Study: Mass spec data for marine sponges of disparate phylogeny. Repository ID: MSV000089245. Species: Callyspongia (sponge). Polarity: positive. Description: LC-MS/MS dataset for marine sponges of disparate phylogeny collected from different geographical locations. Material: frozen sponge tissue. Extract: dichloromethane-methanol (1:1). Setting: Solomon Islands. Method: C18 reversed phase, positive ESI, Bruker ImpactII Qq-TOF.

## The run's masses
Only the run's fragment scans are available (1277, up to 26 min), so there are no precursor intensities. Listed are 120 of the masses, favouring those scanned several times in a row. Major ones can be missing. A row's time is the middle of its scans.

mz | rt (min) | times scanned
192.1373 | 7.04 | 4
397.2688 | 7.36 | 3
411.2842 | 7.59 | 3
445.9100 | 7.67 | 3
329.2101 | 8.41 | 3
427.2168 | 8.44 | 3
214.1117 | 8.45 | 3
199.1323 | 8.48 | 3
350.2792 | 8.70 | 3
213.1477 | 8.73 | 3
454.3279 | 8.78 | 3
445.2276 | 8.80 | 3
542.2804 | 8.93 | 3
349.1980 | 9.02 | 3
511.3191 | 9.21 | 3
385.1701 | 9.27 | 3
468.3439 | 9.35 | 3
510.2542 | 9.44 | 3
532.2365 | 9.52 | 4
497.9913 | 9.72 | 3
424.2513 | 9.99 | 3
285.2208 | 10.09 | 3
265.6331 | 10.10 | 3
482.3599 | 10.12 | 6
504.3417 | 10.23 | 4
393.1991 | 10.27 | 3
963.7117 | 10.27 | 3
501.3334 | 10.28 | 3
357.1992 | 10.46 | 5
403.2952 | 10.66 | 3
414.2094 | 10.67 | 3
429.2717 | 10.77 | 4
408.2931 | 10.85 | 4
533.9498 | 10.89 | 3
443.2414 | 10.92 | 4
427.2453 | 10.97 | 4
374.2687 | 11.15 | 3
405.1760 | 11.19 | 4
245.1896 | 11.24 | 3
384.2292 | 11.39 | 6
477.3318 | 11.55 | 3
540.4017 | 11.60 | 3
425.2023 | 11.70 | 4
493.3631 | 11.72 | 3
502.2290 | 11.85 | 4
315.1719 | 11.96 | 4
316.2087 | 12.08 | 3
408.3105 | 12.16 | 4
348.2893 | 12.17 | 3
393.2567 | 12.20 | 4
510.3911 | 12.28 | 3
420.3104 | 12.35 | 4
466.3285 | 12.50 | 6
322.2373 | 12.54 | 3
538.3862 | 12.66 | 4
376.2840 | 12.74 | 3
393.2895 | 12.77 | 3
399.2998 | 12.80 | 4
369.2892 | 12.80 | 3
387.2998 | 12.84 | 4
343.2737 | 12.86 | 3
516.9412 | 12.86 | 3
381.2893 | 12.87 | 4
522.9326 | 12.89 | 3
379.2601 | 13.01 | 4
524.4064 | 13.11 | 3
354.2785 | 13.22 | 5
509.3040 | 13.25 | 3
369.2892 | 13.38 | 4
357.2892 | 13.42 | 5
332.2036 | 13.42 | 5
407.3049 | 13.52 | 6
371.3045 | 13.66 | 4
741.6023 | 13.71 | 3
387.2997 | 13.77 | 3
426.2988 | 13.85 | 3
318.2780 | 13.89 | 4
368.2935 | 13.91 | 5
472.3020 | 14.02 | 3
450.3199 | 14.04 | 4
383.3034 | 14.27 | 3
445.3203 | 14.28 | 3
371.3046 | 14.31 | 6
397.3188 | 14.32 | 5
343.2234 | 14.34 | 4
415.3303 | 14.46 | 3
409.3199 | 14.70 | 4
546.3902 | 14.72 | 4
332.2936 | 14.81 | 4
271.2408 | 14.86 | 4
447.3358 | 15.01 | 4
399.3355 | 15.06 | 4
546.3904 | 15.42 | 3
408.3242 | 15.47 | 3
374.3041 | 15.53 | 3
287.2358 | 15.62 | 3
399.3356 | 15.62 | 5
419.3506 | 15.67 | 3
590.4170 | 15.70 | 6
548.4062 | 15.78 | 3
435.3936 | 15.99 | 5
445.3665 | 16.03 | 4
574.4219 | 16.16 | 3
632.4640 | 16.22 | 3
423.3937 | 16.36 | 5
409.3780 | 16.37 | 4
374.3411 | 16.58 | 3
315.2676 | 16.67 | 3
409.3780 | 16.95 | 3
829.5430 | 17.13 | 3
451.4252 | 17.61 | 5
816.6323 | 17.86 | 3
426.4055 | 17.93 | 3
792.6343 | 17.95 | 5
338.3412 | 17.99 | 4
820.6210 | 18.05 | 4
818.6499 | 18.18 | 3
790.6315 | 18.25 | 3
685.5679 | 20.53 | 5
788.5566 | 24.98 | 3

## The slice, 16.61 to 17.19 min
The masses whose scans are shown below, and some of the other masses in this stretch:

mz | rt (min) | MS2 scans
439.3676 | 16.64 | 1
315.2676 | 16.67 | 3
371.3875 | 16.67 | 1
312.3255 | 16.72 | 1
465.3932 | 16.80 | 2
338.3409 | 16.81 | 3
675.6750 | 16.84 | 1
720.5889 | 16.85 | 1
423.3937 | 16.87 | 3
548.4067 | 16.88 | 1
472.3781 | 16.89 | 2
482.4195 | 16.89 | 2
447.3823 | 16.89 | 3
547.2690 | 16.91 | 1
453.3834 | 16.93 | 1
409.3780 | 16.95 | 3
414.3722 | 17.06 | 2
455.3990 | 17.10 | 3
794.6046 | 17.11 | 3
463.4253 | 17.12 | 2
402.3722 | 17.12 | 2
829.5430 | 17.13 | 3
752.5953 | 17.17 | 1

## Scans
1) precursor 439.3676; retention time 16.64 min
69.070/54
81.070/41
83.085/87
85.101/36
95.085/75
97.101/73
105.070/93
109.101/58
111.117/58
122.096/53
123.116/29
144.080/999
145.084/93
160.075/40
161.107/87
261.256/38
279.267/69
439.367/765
Ion C29H47N2O+, likely [M+H]+ of C29H46N2O; structure open. Class: Indoles and derivatives.
Peaks: 69.070 C5H9+ | 81.070 C6H9+ | 83.085 C6H11+ | 95.085 C7H11+ | 97.101 C7H13+ | 105.070 C8H9+ | 109.101 C8H13+ | 111.117 C8H15+ | 122.096 C8H12N+ | 144.080 C10H10N+ | 161.107 C10H13N2+ | 279.267 C19H35O+ | 439.367 C29H47N2O+ precursor

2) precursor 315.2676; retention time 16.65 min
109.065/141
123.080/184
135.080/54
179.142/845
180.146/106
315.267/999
The ion is C22H35O+.
Peaks: 109.065 C7H9O+ | 123.080 C8H11O+ | 135.080 C9H11O+ | 179.142 C12H19O+ | 315.267 C22H35O+ precursor
Chance of each structure for C22H34O [M+H]+: CCCCCC1=CC2=C(C(C)C1)C1C=C(C)CCC1C(C)(C)O2 (0.11) | CC(C)=CCCC(C)=CCC1CC(CC=C(C)C)C(C)=CC1=O (0.11) | not listed (0.78)

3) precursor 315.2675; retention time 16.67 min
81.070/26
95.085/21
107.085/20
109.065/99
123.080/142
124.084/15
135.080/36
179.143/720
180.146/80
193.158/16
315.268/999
The ion is C22H35O+.
Peaks: 109.065 C7H9O+ | 123.080 C8H11O+ | 135.080 C9H11O+ | 179.143 C12H19O+ | 315.268 C22H35O+ precursor

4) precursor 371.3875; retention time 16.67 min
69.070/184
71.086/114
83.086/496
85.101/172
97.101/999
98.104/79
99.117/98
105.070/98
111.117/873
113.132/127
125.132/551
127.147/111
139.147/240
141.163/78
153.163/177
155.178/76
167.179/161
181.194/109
Ion C24H51O2+, likely [M+H]+ of C24H50O2; structure open. Class: Fatty Acyls.
Peaks: 69.070 C5H9+ | 71.086 C5H11+ | 83.086 C6H11+ | 85.101 C6H13+ | 97.101 C7H13+ | 99.117 C7H15+ | 111.117 C8H15+ | 113.132 C8H17+ | 125.132 C9H17+ | 127.147 C9H19+ | 139.147 C10H19+ | 141.163 C10H21+ | 153.163 C11H21+ | 155.178 C11H23+ | 167.179 C12H23+ | 181.194 C13H25+
Chance of each structure for C24H50O2 [M+H]+: 1,24-Tetracosanediol, OCCCCCCCCCCCCCCCCCCCCCCCCO (0.07) | tetracosane-1,14-diol, CCCCCCCCCCC(O)CCCCCCCCCCCCCO (0.06) | tetracosane-1,15-diol, CCCCCCCCCC(O)CCCCCCCCCCCCCCO (0.04) | tetracosane-1,12-diol, CCCCCCCCCCCCC(O)CCCCCCCCCCCO (0.04) | tetracosane-1,19-diol, CCCCCC(O)CCCCCCCCCCCCCCCCCCO (0.03) | not listed (0.76)

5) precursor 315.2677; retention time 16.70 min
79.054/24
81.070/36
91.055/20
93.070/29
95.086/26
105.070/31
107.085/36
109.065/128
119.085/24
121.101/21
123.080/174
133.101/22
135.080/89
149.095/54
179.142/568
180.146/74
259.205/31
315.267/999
The ion is C22H35O+.
Peaks: 79.054 C6H7+ | 81.070 C6H9+ | 93.070 C7H9+ | 95.086 C7H11+ | 105.070 C8H9+ | 107.085 C8H11+ | 109.065 C7H9O+ | 119.085 C9H11+ | 123.080 C8H11O+ | 135.080 C9H11O+ | 149.095 C10H13O+ | 179.142 C12H19O+ | 259.205 C18H27O+ (loss of C4H8) | 315.267 C22H35O+ precursor
Chance of each structure for C22H34O [M+H]+: CCCCCC1=CC2=C(C(C)C1)C1C=C(C)CCC1C(C)(C)O2 (0.11) | CC(C)=CCCC(C)=CCC1CC(CC=C(C)C)C(C)=CC1=O (0.11) | not listed (0.78)

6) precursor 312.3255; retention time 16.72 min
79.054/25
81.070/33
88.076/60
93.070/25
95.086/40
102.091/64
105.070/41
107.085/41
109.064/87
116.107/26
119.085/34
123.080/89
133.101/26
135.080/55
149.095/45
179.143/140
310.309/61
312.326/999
The ion is C20H42NO+. A better scan would help confirm this.

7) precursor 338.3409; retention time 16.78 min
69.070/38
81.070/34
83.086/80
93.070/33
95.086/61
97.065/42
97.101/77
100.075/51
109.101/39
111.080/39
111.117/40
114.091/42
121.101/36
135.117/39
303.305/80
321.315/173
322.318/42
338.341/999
The ion is C22H44NO+. Class: Fatty Acyls.
Peaks: 69.070 C5H9+ | 81.070 C6H9+ | 83.086 C6H11+ | 93.070 C7H9+ | 95.086 C7H11+ | 97.065 C6H9O+ | 97.101 C7H13+ | 100.075 C5H10NO+ | 109.101 C8H13+ | 111.080 C7H11O+ | 111.117 C8H15+ | 114.091 C6H12NO+ | 121.101 C9H13+ | 135.117 C10H15+ | 303.305 C22H39+ (loss of H2O + NH3) | 321.315 C22H41O+ (loss of NH3) | 338.341 C22H44NO+ precursor

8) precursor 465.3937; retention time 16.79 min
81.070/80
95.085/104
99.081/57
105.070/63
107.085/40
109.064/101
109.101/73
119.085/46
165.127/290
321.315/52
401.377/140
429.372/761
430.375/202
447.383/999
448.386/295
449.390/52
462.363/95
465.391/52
The ion is C29H53O4+.
Peaks: 81.070 C6H9+ | 95.085 C7H11+ | 99.081 C6H11O+ | 105.070 C8H9+ | 109.064 C7H9O+ | 109.101 C8H13+ | 119.085 C9H11+ | 165.127 C11H17O+ | 321.315 C22H41O+ | 401.377 C28H49O+ (loss of CH2O2 + H2O) | 429.372 C29H49O2+ (loss of 2 H2O) | 447.383 C29H51O3+ (loss of H2O) | 465.391 C29H53O4+ precursor

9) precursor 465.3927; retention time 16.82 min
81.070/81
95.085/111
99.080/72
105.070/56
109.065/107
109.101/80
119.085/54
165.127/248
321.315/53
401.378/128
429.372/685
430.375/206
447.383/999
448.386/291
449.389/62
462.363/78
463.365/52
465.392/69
The ion is C29H53O4+.
Peaks: 81.070 C6H9+ | 95.085 C7H11+ | 99.080 C6H11O+ | 105.070 C8H9+ | 109.065 C7H9O+ | 109.101 C8H13+ | 119.085 C9H11+ | 165.127 C11H17O+ | 321.315 C22H41O+ | 401.378 C28H49O+ (loss of CH2O2 + H2O) | 429.372 C29H49O2+ (loss of 2 H2O) | 447.383 C29H51O3+ (loss of H2O) | 465.392 C29H53O4+ precursor

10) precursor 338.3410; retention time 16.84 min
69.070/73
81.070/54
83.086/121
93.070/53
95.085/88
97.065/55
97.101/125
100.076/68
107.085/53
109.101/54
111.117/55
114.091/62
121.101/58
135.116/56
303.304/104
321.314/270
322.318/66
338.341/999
The ion is C22H44NO+. Class: Fatty Acyls.
Peaks: 69.070 C5H9+ | 81.070 C6H9+ | 83.086 C6H11+ | 93.070 C7H9+ | 95.085 C7H11+ | 97.065 C6H9O+ | 97.101 C7H13+ | 100.076 C5H10NO+ | 107.085 C8H11+ | 109.101 C8H13+ | 111.117 C8H15+ | 114.091 C6H12NO+ | 121.101 C9H13+ | 135.116 C10H15+ | 303.304 C22H39+ (loss of H2O + NH3) | 321.314 C22H41O+ (loss of NH3) | 338.341 C22H44NO+ precursor

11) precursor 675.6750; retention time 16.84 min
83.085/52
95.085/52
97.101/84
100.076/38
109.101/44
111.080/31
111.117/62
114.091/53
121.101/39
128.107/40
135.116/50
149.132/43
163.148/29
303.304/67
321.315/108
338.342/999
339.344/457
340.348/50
The ion is C44H87N2O2+. Class: Fatty Acyls.
Peaks: 83.085 C6H11+ | 95.085 C7H11+ | 97.101 C7H13+ | 109.101 C8H13+ | 111.117 C8H15+ | 114.091 C6H12NO+ | 128.107 C7H14NO+ | 135.116 C10H15+ | 149.132 C11H17+ | 303.304 C22H39+ | 321.315 C22H41O+ | 338.342 C22H44NO+

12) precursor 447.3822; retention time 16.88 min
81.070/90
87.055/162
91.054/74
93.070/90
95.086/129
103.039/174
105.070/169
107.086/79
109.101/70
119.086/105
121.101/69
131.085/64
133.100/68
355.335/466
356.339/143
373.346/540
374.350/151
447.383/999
The ion is C29H51O3+. This ion alone may not settle the call.
Peaks: 81.070 C6H9+ | 91.054 C7H7+ | 93.070 C7H9+ | 95.086 C7H11+ | 103.039 C4H7O3+ | 105.070 C8H9+ | 107.086 C8H11+ | 109.101 C8H13+ | 119.086 C9H11+ | 121.101 C9H13+ | 131.085 C10H11+ | 133.100 C10H13+ | 355.335 C26H43+ (loss of C3H8O3) | 373.346 C26H45O+ (loss of C3H6O2) | 447.383 C29H51O3+ precursor

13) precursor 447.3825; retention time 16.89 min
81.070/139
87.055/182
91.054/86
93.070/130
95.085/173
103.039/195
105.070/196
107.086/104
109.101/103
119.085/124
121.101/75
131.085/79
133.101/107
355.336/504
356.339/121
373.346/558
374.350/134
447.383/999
The ion is C29H51O3+. This ion alone may not settle the call.
Peaks: 81.070 C6H9+ | 91.054 C7H7+ | 93.070 C7H9+ | 95.085 C7H11+ | 103.039 C4H7O3+ | 105.070 C8H9+ | 107.086 C8H11+ | 109.101 C8H13+ | 119.085 C9H11+ | 121.101 C9H13+ | 131.085 C10H11+ | 133.101 C10H13+ | 355.336 C26H43+ (loss of C3H8O3) | 373.346 C26H45O+ (loss of C3H6O2) | 447.383 C29H51O3+ precursor

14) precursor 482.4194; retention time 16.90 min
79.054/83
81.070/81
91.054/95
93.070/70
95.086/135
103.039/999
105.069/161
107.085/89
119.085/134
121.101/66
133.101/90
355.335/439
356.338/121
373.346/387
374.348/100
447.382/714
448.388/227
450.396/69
Tentatively the lipid MG 26:3 (C29H52O4, [M+NH4]+).
Peaks: 79.054 C6H7+ | 81.070 C6H9+ | 91.054 C7H7+ | 93.070 C7H9+ | 95.086 C7H11+ | 103.039 C4H7O3+ | 105.069 C8H9+ | 107.085 C8H11+ | 119.085 C9H11+ | 121.101 C9H13+ | 133.101 C10H13+ | 355.335 C26H43+ | 373.346 C26H45O+ | 447.382 C29H51O3+ (loss of H2O + NH3)

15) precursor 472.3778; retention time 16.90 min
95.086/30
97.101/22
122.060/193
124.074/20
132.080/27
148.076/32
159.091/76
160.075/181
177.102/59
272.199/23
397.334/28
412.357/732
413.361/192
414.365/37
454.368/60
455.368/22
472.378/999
Level 4: C30H49NO3 | [M+H]+.
Peaks: 95.086 C7H11+ | 122.060 C7H8NO+ | 148.076 C9H10NO+ | 160.075 C10H10NO+ | 412.357 C28H46NO+ (loss of C2H4O2) | 454.368 C30H48NO2+ (loss of H2O) | 472.378 C30H50NO3+ precursor

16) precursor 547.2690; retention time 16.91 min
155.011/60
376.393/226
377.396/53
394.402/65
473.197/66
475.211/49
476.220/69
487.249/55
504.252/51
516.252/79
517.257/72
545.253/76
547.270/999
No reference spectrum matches. No confident formula. Neutral losses: CH2O to 517.257, C2H4O2 to 487.249.

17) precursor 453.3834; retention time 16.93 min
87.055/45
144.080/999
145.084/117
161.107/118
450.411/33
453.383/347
Probably FA 20:1 amide of tryptamine, C30H48N2O, as [M+H]+.
Peaks: 87.055 C3H7N2O+ | 144.080 C10H10N+ | 161.107 C10H13N2+ | 453.383 C30H49N2O+ precursor

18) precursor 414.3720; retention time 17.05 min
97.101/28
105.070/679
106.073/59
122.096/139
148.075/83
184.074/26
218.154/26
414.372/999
Ion C28H48NO+, likely [M+H]+ of C28H47NO; structure open. Class: Fatty Acyls.
Peaks: 97.101 C7H13+ | 105.070 C8H9+ | 122.096 C8H12N+ | 148.075 C9H10NO+ | 414.372 C28H48NO+ precursor

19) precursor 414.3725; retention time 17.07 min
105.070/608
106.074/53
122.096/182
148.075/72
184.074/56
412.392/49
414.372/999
Ion C28H48NO+, likely [M+H]+ of C28H47NO; structure open. Class: Fatty Acyls.
Peaks: 105.070 C8H9+ | 122.096 C8H12N+ | 148.075 C9H10NO+ | 414.372 C28H48NO+ precursor

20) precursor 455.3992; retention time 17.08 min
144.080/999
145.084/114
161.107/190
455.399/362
The ion is C30H51N2O+. Class: Indoles and derivatives. May be an in-source fragment.
Peaks: 144.080 C10H10N+ | 161.107 C10H13N2+ | 455.399 C30H51N2O+ precursor

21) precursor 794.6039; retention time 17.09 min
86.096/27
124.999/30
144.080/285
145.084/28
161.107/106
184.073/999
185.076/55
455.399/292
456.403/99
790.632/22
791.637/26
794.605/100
ether phosphatidylcholine; PC O-38:5; C46H84NO7P; [M+H]+.
Peaks: 144.080 C10H10N+ | 184.073 C5H15NO4P+ | 794.605 C46H85NO7P+ precursor

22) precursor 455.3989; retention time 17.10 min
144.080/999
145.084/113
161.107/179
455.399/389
The ion is C30H51N2O+. Class: Indoles and derivatives. May be an in-source fragment.
Peaks: 144.080 C10H10N+ | 161.107 C10H13N2+ | 455.399 C30H51N2O+ precursor

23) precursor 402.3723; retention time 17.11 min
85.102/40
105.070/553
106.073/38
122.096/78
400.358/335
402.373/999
Ion C27H48NO+, likely [M+H]+ of C27H47NO; structure open. Class: Fatty Acyls.
Peaks: 85.102 C6H13+ | 105.070 C8H9+ | 122.096 C8H12N+ | 402.373 C27H48NO+ precursor
Chance of each structure for C27H47NO [M+H]+: CCCCCCCCCCCCCCCCCCC(=O)NCCc1ccccc1 (in silico) (0.18) | not listed (0.82)

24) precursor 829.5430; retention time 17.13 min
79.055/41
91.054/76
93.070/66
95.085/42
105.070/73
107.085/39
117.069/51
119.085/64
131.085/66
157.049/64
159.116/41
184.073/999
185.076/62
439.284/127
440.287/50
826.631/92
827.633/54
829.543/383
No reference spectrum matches. No confident formula. Low-mass fragments fit 131.085 C10H11+, 119.085 C9H11+, 117.069 C9H9+, 105.070 C8H9+, 93.070 C7H9+, 91.054 C7H7+.

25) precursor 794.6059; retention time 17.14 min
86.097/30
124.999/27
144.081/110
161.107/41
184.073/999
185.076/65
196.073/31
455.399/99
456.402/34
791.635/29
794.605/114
Level 3: PC O-38:5 | C46H84NO7P | [M+H]+.
Peaks: 144.081 C10H10N+ | 184.073 C5H15NO4P+ | 794.605 C46H85NO7P+ precursor

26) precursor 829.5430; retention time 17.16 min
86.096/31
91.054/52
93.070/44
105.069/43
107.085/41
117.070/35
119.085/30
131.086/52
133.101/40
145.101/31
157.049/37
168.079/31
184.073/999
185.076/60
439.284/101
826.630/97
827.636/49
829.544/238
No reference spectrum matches. No confident formula. Low-mass fragments fit 131.086 C10H11+, 91.054 C7H7+.

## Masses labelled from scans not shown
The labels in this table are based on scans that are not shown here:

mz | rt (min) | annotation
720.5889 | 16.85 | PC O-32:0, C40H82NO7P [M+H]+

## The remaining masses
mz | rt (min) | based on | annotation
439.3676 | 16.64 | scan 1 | probably C29H46N2O [M+H]+
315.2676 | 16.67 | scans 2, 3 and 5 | C22H35O+
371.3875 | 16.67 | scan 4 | probably C24H50O2 [M+H]+
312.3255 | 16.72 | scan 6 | probably C20H42NO+
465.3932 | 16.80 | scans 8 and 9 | C29H53O4+
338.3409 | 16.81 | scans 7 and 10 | C22H44NO+
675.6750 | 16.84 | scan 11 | C44H87N2O2+
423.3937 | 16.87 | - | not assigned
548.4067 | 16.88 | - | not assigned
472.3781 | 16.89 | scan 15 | probably C30H49NO3 [M+H]+
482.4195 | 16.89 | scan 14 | tentatively MG 26:3, C29H52O4 [M+NH4]+
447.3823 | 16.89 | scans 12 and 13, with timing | probably [M+H-H2O]+ of the molecule that gives 482.4195 (tentatively MG 26:3)
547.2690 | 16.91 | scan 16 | not assigned
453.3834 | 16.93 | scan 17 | likely FA 20:1 amide of tryptamine, C30H48N2O [M+H]+
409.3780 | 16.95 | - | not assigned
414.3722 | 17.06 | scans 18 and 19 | probably C28H47NO [M+H]+
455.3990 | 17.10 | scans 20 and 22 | C30H51N2O+
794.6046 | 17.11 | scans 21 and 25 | PC O-38:5, C46H84NO7P [M+H]+
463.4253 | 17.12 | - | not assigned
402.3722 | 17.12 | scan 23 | probably C27H47NO [M+H]+
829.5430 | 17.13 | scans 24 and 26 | not assigned
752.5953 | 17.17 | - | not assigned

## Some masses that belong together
- At 16.89 min, 2 masses probably come from one molecule, tentatively MG 26:3 (C29H52O4): 482.4195 [M+NH4]+ and 447.3823 [M+H-H2O]+.